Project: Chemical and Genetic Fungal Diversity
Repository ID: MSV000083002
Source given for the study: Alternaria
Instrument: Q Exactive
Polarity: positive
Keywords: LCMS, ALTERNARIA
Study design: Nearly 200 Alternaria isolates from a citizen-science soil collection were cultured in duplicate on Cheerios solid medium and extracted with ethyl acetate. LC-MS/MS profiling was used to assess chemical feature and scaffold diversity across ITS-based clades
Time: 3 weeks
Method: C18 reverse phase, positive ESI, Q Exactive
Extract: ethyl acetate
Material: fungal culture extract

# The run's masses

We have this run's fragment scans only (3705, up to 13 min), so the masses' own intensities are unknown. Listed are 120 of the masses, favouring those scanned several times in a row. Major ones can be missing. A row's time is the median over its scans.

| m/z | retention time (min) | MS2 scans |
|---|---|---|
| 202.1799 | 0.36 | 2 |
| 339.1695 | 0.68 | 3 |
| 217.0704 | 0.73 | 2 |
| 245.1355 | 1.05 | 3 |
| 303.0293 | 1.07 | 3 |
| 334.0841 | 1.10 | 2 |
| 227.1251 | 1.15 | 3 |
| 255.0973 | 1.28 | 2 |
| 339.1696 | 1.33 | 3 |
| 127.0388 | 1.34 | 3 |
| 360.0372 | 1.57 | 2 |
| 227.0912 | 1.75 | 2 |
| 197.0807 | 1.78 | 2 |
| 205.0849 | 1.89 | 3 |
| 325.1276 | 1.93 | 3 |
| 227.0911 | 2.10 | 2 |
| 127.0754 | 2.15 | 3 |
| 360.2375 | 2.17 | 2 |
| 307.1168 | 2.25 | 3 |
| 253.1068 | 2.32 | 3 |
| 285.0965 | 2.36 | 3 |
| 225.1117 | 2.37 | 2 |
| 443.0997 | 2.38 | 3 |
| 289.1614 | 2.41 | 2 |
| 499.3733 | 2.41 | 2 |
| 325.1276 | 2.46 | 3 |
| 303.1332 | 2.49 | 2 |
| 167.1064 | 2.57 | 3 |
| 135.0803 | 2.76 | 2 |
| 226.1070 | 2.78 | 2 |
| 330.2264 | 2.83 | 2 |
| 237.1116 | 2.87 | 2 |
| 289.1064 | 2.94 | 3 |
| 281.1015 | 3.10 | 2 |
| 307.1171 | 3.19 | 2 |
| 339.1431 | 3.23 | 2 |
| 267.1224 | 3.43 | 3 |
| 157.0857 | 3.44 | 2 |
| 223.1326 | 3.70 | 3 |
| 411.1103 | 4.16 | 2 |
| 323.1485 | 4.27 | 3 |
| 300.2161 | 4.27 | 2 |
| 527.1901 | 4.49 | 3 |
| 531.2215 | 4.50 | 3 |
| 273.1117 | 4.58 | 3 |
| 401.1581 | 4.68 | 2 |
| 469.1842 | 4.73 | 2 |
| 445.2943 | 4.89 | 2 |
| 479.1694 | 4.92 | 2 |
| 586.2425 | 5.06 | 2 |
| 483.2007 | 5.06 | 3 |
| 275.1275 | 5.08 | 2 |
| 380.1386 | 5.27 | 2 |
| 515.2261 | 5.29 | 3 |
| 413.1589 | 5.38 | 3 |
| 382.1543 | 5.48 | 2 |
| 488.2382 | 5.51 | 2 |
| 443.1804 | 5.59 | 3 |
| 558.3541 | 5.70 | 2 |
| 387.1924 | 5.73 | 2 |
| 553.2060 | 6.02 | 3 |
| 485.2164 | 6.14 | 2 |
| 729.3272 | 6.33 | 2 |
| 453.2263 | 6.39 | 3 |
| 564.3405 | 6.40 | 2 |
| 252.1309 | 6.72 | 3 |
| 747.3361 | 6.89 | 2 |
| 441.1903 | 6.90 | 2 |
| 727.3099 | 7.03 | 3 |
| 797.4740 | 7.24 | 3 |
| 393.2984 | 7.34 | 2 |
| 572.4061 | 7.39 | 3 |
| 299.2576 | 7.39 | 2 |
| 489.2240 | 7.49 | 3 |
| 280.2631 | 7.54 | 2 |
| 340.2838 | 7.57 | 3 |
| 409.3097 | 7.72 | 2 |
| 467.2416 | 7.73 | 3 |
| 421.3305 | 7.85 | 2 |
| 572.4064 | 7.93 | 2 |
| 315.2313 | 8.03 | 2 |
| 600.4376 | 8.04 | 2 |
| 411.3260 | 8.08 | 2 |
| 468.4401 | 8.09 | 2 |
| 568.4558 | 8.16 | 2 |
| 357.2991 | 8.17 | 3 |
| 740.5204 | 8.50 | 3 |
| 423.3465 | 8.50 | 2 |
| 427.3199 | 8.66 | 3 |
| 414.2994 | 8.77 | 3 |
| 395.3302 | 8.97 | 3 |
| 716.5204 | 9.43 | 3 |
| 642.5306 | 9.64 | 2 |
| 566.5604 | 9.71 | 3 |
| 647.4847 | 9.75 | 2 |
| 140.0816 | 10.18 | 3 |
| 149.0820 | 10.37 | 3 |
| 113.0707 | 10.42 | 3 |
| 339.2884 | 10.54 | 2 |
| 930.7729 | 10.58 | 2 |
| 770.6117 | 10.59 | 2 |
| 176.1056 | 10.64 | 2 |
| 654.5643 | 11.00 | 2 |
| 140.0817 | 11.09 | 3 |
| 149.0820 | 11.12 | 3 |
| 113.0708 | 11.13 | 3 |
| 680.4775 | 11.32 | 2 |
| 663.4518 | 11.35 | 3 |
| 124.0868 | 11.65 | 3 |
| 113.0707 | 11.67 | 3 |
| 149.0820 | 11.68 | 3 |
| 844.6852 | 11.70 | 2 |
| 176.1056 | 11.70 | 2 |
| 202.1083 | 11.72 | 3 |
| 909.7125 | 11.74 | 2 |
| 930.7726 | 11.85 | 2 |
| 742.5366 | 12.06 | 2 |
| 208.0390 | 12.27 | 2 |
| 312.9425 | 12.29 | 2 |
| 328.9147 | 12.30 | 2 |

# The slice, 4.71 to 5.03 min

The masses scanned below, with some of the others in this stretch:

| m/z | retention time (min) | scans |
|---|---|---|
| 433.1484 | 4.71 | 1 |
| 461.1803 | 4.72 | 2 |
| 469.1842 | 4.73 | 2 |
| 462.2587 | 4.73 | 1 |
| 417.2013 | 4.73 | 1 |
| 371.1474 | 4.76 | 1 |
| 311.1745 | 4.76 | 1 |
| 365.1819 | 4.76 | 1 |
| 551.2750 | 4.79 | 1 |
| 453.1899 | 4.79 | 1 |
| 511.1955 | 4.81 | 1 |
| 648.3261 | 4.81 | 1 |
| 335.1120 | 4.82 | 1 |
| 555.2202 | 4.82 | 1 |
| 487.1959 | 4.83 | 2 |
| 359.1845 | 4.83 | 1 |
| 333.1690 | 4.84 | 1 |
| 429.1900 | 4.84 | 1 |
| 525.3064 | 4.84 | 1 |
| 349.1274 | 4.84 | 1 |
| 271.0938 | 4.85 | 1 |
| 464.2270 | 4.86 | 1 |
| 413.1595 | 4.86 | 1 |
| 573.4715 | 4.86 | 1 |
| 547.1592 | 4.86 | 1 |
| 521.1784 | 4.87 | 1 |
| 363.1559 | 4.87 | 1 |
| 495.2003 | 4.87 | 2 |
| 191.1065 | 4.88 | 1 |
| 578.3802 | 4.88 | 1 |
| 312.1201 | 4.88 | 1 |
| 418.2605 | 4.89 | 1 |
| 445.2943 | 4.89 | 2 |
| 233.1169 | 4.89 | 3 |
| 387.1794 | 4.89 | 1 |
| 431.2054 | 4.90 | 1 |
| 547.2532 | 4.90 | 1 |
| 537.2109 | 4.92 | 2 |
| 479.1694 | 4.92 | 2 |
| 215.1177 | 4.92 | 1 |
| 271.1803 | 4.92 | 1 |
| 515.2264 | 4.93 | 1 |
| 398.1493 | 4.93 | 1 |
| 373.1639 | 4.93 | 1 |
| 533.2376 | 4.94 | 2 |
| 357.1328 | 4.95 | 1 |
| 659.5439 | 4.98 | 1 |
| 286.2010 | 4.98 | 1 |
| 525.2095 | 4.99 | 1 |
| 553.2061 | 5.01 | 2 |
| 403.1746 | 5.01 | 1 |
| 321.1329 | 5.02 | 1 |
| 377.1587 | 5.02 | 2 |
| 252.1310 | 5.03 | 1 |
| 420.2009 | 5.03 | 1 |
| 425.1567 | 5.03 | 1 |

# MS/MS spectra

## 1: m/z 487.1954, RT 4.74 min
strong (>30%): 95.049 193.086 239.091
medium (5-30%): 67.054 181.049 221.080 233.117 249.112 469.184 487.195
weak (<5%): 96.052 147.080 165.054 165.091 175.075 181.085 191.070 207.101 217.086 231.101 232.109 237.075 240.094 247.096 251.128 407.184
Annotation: Ion formula C26H31O9+; adduct and structure open.
Peak assignments: m/z 67.054 C5H7+ | m/z 95.049 C6H7O+ | m/z 147.080 C10H11O+ | m/z 165.054 C9H9O3+ | m/z 165.091 C10H13O2+ | m/z 181.049 C9H9O4+ | m/z 193.086 C11H13O3+ | m/z 221.080 C12H13O4+ | m/z 231.101 C14H15O3+ | m/z 233.117 C14H17O3+ | m/z 239.091 C12H15O5+ | m/z 247.096 C14H15O4+ | m/z 249.112 C14H17O4+ | m/z 251.128 C14H19O4+ | m/z 469.184 C26H29O8+ (H2O lost) | m/z 487.195 C26H31O9+ precursor

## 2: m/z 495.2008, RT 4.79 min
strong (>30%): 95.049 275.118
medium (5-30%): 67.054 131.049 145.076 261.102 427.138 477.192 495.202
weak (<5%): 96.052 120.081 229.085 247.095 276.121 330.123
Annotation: Ion formula C28H31O8+; adduct and structure open.
Possible structures (probability): Bisvertinolone, CC=CC=CC(=O)C1=C(O)C2(C)C3C(C(=O)C=CC=CC)=C(O)C(C)=C(O)C3(C)OC2(O)C(C)(O)C1=O as [M+H-H2O]+: 9% | CC=CC=CC(=O)C12C(=O)C(C)=C(O)C(C)(O)C1C1C(=C(O)C=CC=CC)C(=O)C2(C)C(=O)C12CO2 as [M+H]+ (in silico): 7% | none of these: 84%
Peak assignments: m/z 67.054 C5H7+ | m/z 95.049 C6H7O+ | m/z 131.049 C9H7O+ | m/z 427.138 C23H23O8+ (C5H8 lost) | m/z 477.192 C28H29O7+ (H2O lost) | m/z 495.202 C28H31O8+ precursor

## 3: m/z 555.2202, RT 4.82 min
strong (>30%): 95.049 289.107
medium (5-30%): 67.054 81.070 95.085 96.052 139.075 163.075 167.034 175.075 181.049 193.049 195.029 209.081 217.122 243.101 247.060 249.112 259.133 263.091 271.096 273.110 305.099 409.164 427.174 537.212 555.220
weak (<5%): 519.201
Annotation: Best ion formula, uncertain: C28H36NaO10+. Another ion of the same compound would help confirm this.
Peak assignments: m/z 67.054 C5H7+ | m/z 81.070 C6H9+ | m/z 95.049 C6H7O+ | m/z 95.085 C7H11+ | m/z 139.075 C8H11O2+ | m/z 163.075 C10H11O2+ | m/z 167.034 C8H7O4+ | m/z 175.075 C11H11O2+ | m/z 181.049 C9H9O4+ | m/z 193.049 C10H9O4+ | m/z 195.029 C9H7O5+ | m/z 209.081 C11H13O4+ | m/z 217.122 C14H17O2+ | m/z 243.101 C15H15O3+ | m/z 247.060 C13H11O5+ | m/z 249.112 C14H17O4+ | m/z 259.133 C16H19O3+ | m/z 263.091 C14H15O5+ | m/z 271.096 C16H15O4+ | m/z 273.110 C14H18NaO4+ | m/z 289.107 C16H17O5+ | m/z 305.099 C14H18NaO6+ | m/z 409.164 C24H25O6+ | m/z 427.174 C24H27O7+ | m/z 555.220 C28H36NaO10+ precursor

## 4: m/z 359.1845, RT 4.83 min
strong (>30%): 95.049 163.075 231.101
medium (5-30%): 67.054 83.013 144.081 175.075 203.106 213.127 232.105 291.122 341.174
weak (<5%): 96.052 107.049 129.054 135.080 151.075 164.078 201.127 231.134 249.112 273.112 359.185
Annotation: Ion formula C21H27O5+; adduct and structure open.
Peak assignments: m/z 67.054 C5H7+ | m/z 83.013 C4H3O2+ | m/z 95.049 C6H7O+ | m/z 107.049 C7H7O+ | m/z 135.080 C9H11O+ | m/z 151.075 C9H11O2+ | m/z 163.075 C10H11O2+ | m/z 175.075 C11H11O2+ | m/z 203.106 C13H15O2+ | m/z 213.127 C15H17O+ | m/z 231.101 C14H15O3+ | m/z 249.112 C14H17O4+ | m/z 273.112 C16H17O4+ (C5H10O lost) | m/z 291.122 C16H19O5+ (C5H8 lost) | m/z 341.174 C21H25O4+ (H2O lost) | m/z 359.185 C21H27O5+ precursor

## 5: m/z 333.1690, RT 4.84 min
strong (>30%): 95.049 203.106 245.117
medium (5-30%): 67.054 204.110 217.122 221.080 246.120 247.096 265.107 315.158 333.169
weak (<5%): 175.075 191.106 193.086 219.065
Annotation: Ion formula C19H25O5+; adduct and structure open.
Peak assignments: m/z 67.054 C5H7+ | m/z 95.049 C6H7O+ | m/z 203.106 C13H15O2+ | m/z 217.122 C14H17O2+ | m/z 221.080 C12H13O4+ | m/z 245.117 C15H17O3+ (C4H8O2 lost) | m/z 247.096 C14H15O4+ (C5H10O lost) | m/z 265.107 C14H17O5+ (C5H8 lost) | m/z 315.158 C19H23O4+ (H2O lost) | m/z 333.169 C19H25O5+ precursor

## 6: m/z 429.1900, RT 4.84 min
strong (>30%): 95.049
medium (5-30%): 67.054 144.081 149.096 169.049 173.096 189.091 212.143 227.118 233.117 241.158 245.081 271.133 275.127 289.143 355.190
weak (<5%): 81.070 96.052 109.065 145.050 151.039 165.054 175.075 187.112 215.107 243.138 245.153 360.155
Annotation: Likely formula C24H28O7 ([M+H]+, ion C24H29O7+).
Peak assignments: m/z 67.054 C5H7+ | m/z 81.070 C6H9+ | m/z 95.049 C6H7O+ | m/z 109.065 C7H9O+ | m/z 145.050 C6H9O4+ | m/z 149.096 C10H13O+ | m/z 151.039 C8H7O3+ | m/z 165.054 C9H9O3+ | m/z 169.049 C8H9O4+ | m/z 173.096 C12H13O+ | m/z 175.075 C11H11O2+ | m/z 187.112 C13H15O+ | m/z 189.091 C12H13O2+ | m/z 233.117 C14H17O3+ | m/z 241.158 C17H21O+ | m/z 243.138 C16H19O2+ | m/z 245.081 C14H13O4+ | m/z 245.153 C16H21O2+ | m/z 271.133 C17H19O3+ | m/z 275.127 C16H19O4+ | m/z 289.143 C17H21O4+ | m/z 355.190 C22H27O4+ (C2H2O3 lost)

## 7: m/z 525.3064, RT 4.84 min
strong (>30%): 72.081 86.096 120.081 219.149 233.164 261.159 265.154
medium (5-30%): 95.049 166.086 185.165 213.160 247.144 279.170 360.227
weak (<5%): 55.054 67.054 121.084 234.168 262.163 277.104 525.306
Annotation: Likely formula C29H40N4O5 ([M+H]+, ion C29H41N4O5+).
Peak assignments: m/z 72.081 C4H10N+ | m/z 86.096 C5H12N+ | m/z 95.049 C6H7O+ | m/z 120.081 C8H10N+ | m/z 166.086 C9H12NO2+ | m/z 185.165 C10H21N2O+ | m/z 213.160 C11H21N2O2+ | m/z 219.149 C13H19N2O+ | m/z 233.164 C14H21N2O+ | m/z 247.144 C14H19N2O2+ | m/z 261.159 C15H21N2O2+ | m/z 265.154 C14H21N2O3+ | m/z 279.170 C15H23N2O3+ | m/z 360.227 C20H30N3O3+ | m/z 525.306 C29H41N4O5+ precursor

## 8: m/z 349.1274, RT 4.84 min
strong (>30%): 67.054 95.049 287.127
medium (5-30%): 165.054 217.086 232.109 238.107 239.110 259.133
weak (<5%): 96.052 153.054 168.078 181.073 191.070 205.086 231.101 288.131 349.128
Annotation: Likely formula C18H20O7 ([M+H]+, ion C18H21O7+).
Peak assignments: m/z 67.054 C5H7+ | m/z 95.049 C6H7O+ | m/z 165.054 C9H9O3+ | m/z 217.086 C13H13O3+ | m/z 232.109 C14H16O3+• | m/z 259.133 C16H19O3+ (C2H2O4 lost) | m/z 287.127 C17H19O4+ (CH2O3 lost) | m/z 349.128 C18H21O7+ precursor

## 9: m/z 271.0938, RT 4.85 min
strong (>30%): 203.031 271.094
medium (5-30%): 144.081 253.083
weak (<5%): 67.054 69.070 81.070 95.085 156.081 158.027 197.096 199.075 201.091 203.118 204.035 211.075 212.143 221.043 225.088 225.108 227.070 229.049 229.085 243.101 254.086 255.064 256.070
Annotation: Best ion formula, uncertain: C14H16NaO4+.
Peak assignments: m/z 69.070 C5H9+ | m/z 95.085 C7H11+ | m/z 203.031 C9H8NaO4+ (C5H8 lost) | m/z 225.088 C13H14NaO2+ (CH2O2 lost) | m/z 229.085 C14H13O3+ | m/z 253.083 C14H14NaO3+ (H2O lost) | m/z 271.094 C14H16NaO4+ precursor

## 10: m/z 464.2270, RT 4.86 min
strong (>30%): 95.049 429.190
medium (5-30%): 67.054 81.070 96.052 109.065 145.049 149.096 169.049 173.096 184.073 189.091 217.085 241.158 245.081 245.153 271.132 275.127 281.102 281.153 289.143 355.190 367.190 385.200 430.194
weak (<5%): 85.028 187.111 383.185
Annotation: Likely formula C24H30O8 ([M+NH4]+, ion C24H34NO8+).
Peak assignments: m/z 67.054 C5H7+ | m/z 81.070 C6H9+ | m/z 85.028 C4H5O2+ | m/z 95.049 C6H7O+ | m/z 109.065 C7H9O+ | m/z 145.049 C6H9O4+ | m/z 149.096 C10H13O+ | m/z 169.049 C8H9O4+ | m/z 173.096 C12H13O+ | m/z 187.111 C13H15O+ | m/z 189.091 C12H13O2+ | m/z 217.085 C13H13O3+ | m/z 241.158 C17H21O+ | m/z 245.081 C14H13O4+ | m/z 245.153 C16H21O2+ | m/z 271.132 C17H19O3+ | m/z 275.127 C16H19O4+ | m/z 281.102 C14H17O6+ | m/z 281.153 C19H21O2+ | m/z 289.143 C17H21O4+ | m/z 355.190 C22H27O4+ | m/z 367.190 C23H27O4+ | m/z 383.185 C23H27O5+ | m/z 385.200 C23H29O5+ (CH5NO3 lost) | m/z 429.190 C24H29O7+ (H2O + NH3 lost)

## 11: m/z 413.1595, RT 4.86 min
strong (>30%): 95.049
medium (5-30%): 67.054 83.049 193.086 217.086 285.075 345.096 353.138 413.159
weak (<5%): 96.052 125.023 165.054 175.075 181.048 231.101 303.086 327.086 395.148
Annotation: Ion C23H25O7+; neutral C23H24O7, RDBE 12; structure open.
Peak assignments: m/z 67.054 C5H7+ | m/z 83.049 C5H7O+ | m/z 95.049 C6H7O+ | m/z 125.023 C6H5O3+ | m/z 193.086 C11H13O3+ | m/z 217.086 C13H13O3+ | m/z 285.075 C16H13O5+ | m/z 327.086 C18H15O6+ (C5H10O lost) | m/z 345.096 C18H17O7+ (C5H8 lost) | m/z 353.138 C21H21O5+ (C2H4O2 lost) | m/z 413.159 C23H25O7+ precursor

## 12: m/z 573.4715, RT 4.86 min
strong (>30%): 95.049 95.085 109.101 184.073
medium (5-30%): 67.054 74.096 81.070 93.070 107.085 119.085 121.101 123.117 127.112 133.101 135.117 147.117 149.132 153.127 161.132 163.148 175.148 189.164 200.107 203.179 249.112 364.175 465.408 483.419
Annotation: By mass alone: 163.148 C12H19+, 161.132 C12H17+, 153.127 C10H17O+, 149.132 C11H17+, 147.117 C11H15+, 135.117 C10H15+, 133.101 C10H13+, 127.112 C8H15O+, 123.117 C9H15+, 121.101 C9H13+, 119.085 C9H11+, 109.101 C8H13+, 107.085 C8H11+, 95.085 C7H11+, 95.049 C6H7O+, 93.070 C7H9+, 81.070 C6H9+, 74.096 C4H12N+, 67.054 C5H7+. Formula: undetermined. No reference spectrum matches.

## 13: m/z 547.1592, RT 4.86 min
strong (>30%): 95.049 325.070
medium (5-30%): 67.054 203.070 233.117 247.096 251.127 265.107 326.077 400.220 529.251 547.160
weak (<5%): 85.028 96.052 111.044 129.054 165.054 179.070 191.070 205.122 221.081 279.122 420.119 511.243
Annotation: Candidate ion formulas, none certain: C30H27O10+, score 0.80. The first would be C30H26O10 as [M+H]+. Assuming C30H27O10+: assigned ions: 325.070 C18H13O6+, 265.107 C14H17O5+, 251.127 C14H19O4+, 247.096 C14H15O4+, 233.117 C14H17O3+, 205.122 C13H17O2+, 203.070 C12H11O3+, 129.054 C6H9O3+, 95.049 C6H7O+, 85.028 C4H5O2+, 67.054 C5H7+. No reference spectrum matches.

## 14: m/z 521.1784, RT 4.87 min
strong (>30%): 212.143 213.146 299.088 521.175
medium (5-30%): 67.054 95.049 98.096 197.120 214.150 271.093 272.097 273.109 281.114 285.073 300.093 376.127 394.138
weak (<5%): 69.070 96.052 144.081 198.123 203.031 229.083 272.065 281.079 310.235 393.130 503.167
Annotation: By mass alone: 98.096 C6H12N+, 95.049 C6H7O+, 67.054 C5H7+. Candidate ion formulas, none certain: C28H26N4NaO5+, score 0.09. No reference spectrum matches.

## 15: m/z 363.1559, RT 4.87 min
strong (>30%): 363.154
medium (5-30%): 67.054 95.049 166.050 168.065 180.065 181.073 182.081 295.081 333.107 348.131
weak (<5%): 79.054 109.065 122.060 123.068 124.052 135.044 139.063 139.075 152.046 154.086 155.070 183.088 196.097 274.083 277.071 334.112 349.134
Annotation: By mass alone: 168.065 C8H10NO3+, 155.070 C8H11O3+, 154.086 C8H12NO2+, 139.075 C8H11O2+, 122.060 C7H8NO+, 95.049 C6H7O+, 67.054 C5H7+. Formula: undetermined. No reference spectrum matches.

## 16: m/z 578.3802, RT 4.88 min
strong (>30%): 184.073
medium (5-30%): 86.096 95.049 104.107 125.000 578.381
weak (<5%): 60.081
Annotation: Likely formula C29H56NO8P ([M+H]+, ion C29H57NO8P+). Likely class: Glycerophospholipids.
Peak assignments: m/z 86.096 C5H12N+ | m/z 95.049 C6H7O+ | m/z 104.107 C5H14NO+ | m/z 125.000 C2H6O4P+ | m/z 184.073 C5H15NO4P+ | m/z 578.381 C29H57NO8P+ precursor

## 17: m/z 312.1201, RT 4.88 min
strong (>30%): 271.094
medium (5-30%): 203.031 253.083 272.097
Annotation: Best ion formula, uncertain: C16H19NNaO4+. Another ion of the same compound would help confirm this.
Peak assignments: m/z 203.031 C9H8NaO4+ | m/z 253.083 C14H14NaO3+ (C2H5NO lost) | m/z 271.094 C14H16NaO4+ (C2H3N lost)

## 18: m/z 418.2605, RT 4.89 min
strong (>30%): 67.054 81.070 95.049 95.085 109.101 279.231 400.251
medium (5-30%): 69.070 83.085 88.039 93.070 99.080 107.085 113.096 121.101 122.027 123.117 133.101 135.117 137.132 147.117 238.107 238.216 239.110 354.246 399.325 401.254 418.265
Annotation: Likely formula C21H39NO5S ([M+H]+, ion C21H40NO5S+).
Possible structures for C21H39NO5S [M+H]+ (probability): CCCCCC(O)C(CC=CCCCCCCCC(=O)O)SCC(N)C(=O)O (in silico): 12% | none of these: 88%
Peak assignments: m/z 67.054 C5H7+ | m/z 69.070 C5H9+ | m/z 81.070 C6H9+ | m/z 83.085 C6H11+ | m/z 88.039 C3H6NO2+ | m/z 93.070 C7H9+ | m/z 95.049 C6H7O+ | m/z 95.085 C7H11+ | m/z 99.080 C6H11O+ | m/z 107.085 C8H11+ | m/z 109.101 C8H13+ | m/z 113.096 C7H13O+ | m/z 121.101 C9H13+ | m/z 122.027 C3H8NO2S+ | m/z 123.117 C9H15+ | m/z 133.101 C10H13+ | m/z 135.117 C10H15+ | m/z 137.132 C10H17+ | m/z 147.117 C11H15+ | m/z 238.216 C15H28NO+ | m/z 279.231 C18H31O2+ | m/z 354.246 C20H36NO2S+ (CH2O2 + H2O lost) | m/z 400.251 C21H38NO4S+ (H2O lost) | m/z 418.265 C21H40NO5S+ precursor

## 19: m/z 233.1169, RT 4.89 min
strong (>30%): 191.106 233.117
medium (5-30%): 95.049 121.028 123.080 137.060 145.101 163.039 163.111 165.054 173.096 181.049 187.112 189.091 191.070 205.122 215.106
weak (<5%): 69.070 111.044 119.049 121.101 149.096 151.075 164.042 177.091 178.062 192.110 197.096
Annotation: Ion formula C14H17O3+; adduct and structure open.
Peak assignments: m/z 69.070 C5H9+ | m/z 95.049 C6H7O+ | m/z 111.044 C6H7O2+ | m/z 119.049 C8H7O+ | m/z 121.028 C7H5O2+ | m/z 121.101 C9H13+ | m/z 123.080 C8H11O+ | m/z 137.060 C8H9O2+ (C6H8O lost) | m/z 145.101 C11H13+ (C3H4O3 lost) | m/z 149.096 C10H13O+ (C4H4O2 lost) | m/z 151.075 C9H11O2+ (C5H6O lost) | m/z 163.039 C9H7O3+ (C5H10 lost) | m/z 163.111 C11H15O+ (C3H2O2 lost) | m/z 165.054 C9H9O3+ (C5H8 lost) | m/z 173.096 C12H13O+ (C2H4O2 lost) | m/z 177.091 C11H13O2+ (C3H4O lost) | m/z 187.112 C13H15O+ (CH2O2 lost) | m/z 189.091 C12H13O2+ (C2H4O lost) | m/z 191.070 C11H11O3+ (C3H6 lost) | m/z 191.106 C12H15O2+ (C2H2O lost) | m/z 197.096 C14H13O+ (2 H2O lost) | m/z 205.122 C13H17O2+ (CO lost) | m/z 215.106 C14H15O2+ (H2O lost) | m/z 233.117 C14H17O3+ precursor

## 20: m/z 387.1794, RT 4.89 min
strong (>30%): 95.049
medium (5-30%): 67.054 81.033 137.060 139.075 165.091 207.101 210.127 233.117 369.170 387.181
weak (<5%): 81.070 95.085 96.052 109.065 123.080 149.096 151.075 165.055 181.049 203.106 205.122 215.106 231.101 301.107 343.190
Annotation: Ion formula C22H27O6+; adduct and structure open.
Peak assignments: m/z 67.054 C5H7+ | m/z 81.033 C5H5O+ | m/z 81.070 C6H9+ | m/z 95.049 C6H7O+ | m/z 123.080 C8H11O+ | m/z 137.060 C8H9O2+ | m/z 139.075 C8H11O2+ | m/z 165.091 C10H13O2+ | m/z 205.122 C13H17O2+ | m/z 207.101 C12H15O3+ | m/z 215.106 C14H15O2+ | m/z 231.101 C14H15O3+ | m/z 233.117 C14H17O3+ | m/z 301.107 C17H17O5+ (C5H10O lost) | m/z 343.190 C21H27O4+ (CO2 lost) | m/z 369.170 C22H25O5+ (H2O lost) | m/z 387.181 C22H27O6+ precursor

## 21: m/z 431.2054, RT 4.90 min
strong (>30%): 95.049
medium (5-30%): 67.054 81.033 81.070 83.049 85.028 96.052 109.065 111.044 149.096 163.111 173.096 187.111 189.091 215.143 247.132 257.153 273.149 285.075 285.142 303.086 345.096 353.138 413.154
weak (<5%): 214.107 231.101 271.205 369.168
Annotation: Likely formula C24H30O7 ([M+H]+, ion C24H31O7+).
Peak assignments: m/z 67.054 C5H7+ | m/z 81.033 C5H5O+ | m/z 81.070 C6H9+ | m/z 83.049 C5H7O+ | m/z 85.028 C4H5O2+ | m/z 95.049 C6H7O+ | m/z 109.065 C7H9O+ | m/z 111.044 C6H7O2+ | m/z 149.096 C10H13O+ | m/z 163.111 C11H15O+ | m/z 173.096 C12H13O+ | m/z 187.111 C13H15O+ | m/z 189.091 C12H13O2+ | m/z 215.143 C15H19O+ | m/z 231.101 C14H15O3+ | m/z 247.132 C15H19O3+ | m/z 257.153 C17H21O2+ | m/z 271.205 C19H27O+ | m/z 273.149 C17H21O3+ | m/z 285.075 C16H13O5+ | m/z 303.086 C16H15O6+ | m/z 345.096 C18H17O7+ (C6H14 lost) | m/z 353.138 C21H21O5+

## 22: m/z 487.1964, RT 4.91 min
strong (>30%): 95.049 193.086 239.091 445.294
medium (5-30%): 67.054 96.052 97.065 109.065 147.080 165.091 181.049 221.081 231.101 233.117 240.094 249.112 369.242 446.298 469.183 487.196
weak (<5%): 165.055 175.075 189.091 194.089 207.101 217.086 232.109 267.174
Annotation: Ion formula C26H31O9+; adduct and structure open.
Peak assignments: m/z 67.054 C5H7+ | m/z 95.049 C6H7O+ | m/z 97.065 C6H9O+ | m/z 109.065 C7H9O+ | m/z 147.080 C10H11O+ | m/z 165.091 C10H13O2+ | m/z 181.049 C9H9O4+ | m/z 193.086 C11H13O3+ | m/z 217.086 C13H13O3+ | m/z 221.081 C12H13O4+ | m/z 231.101 C14H15O3+ | m/z 233.117 C14H17O3+ | m/z 239.091 C12H15O5+ | m/z 249.112 C14H17O4+ | m/z 487.196 C26H31O9+ precursor

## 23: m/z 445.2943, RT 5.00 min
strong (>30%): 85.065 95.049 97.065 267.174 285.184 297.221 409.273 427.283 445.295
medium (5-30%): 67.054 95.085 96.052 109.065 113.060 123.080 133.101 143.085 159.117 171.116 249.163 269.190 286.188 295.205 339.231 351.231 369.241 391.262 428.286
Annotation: Ion formula C27H41O5+; adduct and structure open.
Peak assignments: m/z 67.054 C5H7+ | m/z 85.065 C5H9O+ | m/z 95.049 C6H7O+ | m/z 95.085 C7H11+ | m/z 97.065 C6H9O+ | m/z 109.065 C7H9O+ | m/z 113.060 C6H9O2+ | m/z 123.080 C8H11O+ | m/z 133.101 C10H13+ | m/z 143.085 C11H11+ | m/z 159.117 C12H15+ | m/z 171.116 C13H15+ | m/z 267.174 C19H23O+ | m/z 269.190 C19H25O+ | m/z 285.184 C19H25O2+ | m/z 295.205 C21H27O+ | m/z 297.221 C21H29O+ | m/z 339.231 C23H31O2+ | m/z 351.231 C24H31O2+ | m/z 369.241 C24H33O3+ (C3H8O2 lost) | m/z 391.262 C27H35O2+ (3 H2O lost) | m/z 409.273 C27H37O3+ (2 H2O lost) | m/z 427.283 C27H39O4+ (H2O lost) | m/z 445.295 C27H41O5+ precursor

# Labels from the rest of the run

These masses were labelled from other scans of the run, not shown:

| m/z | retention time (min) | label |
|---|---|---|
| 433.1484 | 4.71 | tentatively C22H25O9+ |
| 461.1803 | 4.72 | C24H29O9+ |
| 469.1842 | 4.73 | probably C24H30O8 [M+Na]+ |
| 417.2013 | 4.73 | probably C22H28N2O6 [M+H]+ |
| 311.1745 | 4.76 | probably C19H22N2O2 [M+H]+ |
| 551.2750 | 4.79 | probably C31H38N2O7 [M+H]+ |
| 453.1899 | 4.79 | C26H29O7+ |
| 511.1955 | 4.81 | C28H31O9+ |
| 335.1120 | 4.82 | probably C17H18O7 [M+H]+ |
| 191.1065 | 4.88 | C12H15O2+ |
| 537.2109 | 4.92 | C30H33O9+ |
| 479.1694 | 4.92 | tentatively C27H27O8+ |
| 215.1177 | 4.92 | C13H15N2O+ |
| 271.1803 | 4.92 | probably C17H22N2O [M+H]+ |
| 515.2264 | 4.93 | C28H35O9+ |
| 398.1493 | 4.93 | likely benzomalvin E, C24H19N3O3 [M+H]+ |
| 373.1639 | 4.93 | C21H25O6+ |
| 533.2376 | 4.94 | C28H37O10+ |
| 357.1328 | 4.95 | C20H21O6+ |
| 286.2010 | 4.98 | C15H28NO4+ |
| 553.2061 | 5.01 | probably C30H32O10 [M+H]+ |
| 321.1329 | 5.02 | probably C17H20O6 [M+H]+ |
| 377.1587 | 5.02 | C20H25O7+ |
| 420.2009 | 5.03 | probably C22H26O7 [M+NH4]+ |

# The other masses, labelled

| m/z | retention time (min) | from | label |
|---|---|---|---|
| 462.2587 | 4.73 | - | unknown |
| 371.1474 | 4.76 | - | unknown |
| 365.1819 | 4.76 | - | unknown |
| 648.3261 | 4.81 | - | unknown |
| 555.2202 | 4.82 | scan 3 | tentatively C28H36NaO10+ |
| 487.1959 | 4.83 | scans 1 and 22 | C26H31O9+ |
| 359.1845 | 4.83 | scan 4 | C21H27O5+ |
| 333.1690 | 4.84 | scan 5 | C19H25O5+ |
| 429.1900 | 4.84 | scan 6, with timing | probably [M+H-H2O]+ of the molecule that gives 464.2270 (C24H30O8) |
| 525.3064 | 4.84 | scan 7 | probably C29H40N4O5 [M+H]+ |
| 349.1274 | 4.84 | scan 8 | probably C18H20O7 [M+H]+ |
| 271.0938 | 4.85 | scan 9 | tentatively C14H16NaO4+ |
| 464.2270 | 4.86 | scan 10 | probably C24H30O8 [M+NH4]+ |
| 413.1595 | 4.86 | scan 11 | C23H25O7+ |
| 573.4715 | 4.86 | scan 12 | unknown |
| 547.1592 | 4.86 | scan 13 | unknown |
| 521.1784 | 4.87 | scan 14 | unknown |
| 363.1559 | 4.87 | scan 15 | unknown |
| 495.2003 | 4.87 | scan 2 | C28H31O8+ |
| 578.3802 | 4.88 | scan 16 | probably C29H56NO8P [M+H]+ |
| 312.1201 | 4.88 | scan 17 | tentatively C16H19NNaO4+ |
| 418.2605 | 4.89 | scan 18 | probably C21H39NO5S [M+H]+ |
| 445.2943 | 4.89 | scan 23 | C27H41O5+ |
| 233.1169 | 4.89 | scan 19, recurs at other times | C14H17O3+ (perhaps background, or a peak's tail) |
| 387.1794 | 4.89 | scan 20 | C22H27O6+ |
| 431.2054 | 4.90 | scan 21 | probably C24H30O7 [M+H]+ |
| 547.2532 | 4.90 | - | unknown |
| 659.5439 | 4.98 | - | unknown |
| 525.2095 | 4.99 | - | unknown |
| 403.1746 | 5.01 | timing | probably [M+H]+ of the molecule that gives 420.2009 (C22H26O7) |
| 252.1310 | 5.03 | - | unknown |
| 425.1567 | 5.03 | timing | probably [M+Na]+ of the molecule that gives 420.2009 (C22H26O7) |

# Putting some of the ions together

- At 4.86 min, 2 masses probably come from one molecule, C24H30O8: 464.2270 [M+NH4]+ and 429.1900 [M+H-H2O]+.
- At 5.03 min, 3 masses probably come from one molecule, C22H26O7: 420.2009 [M+NH4]+, 403.1746 [M+H]+ and 425.1567 [M+Na]+.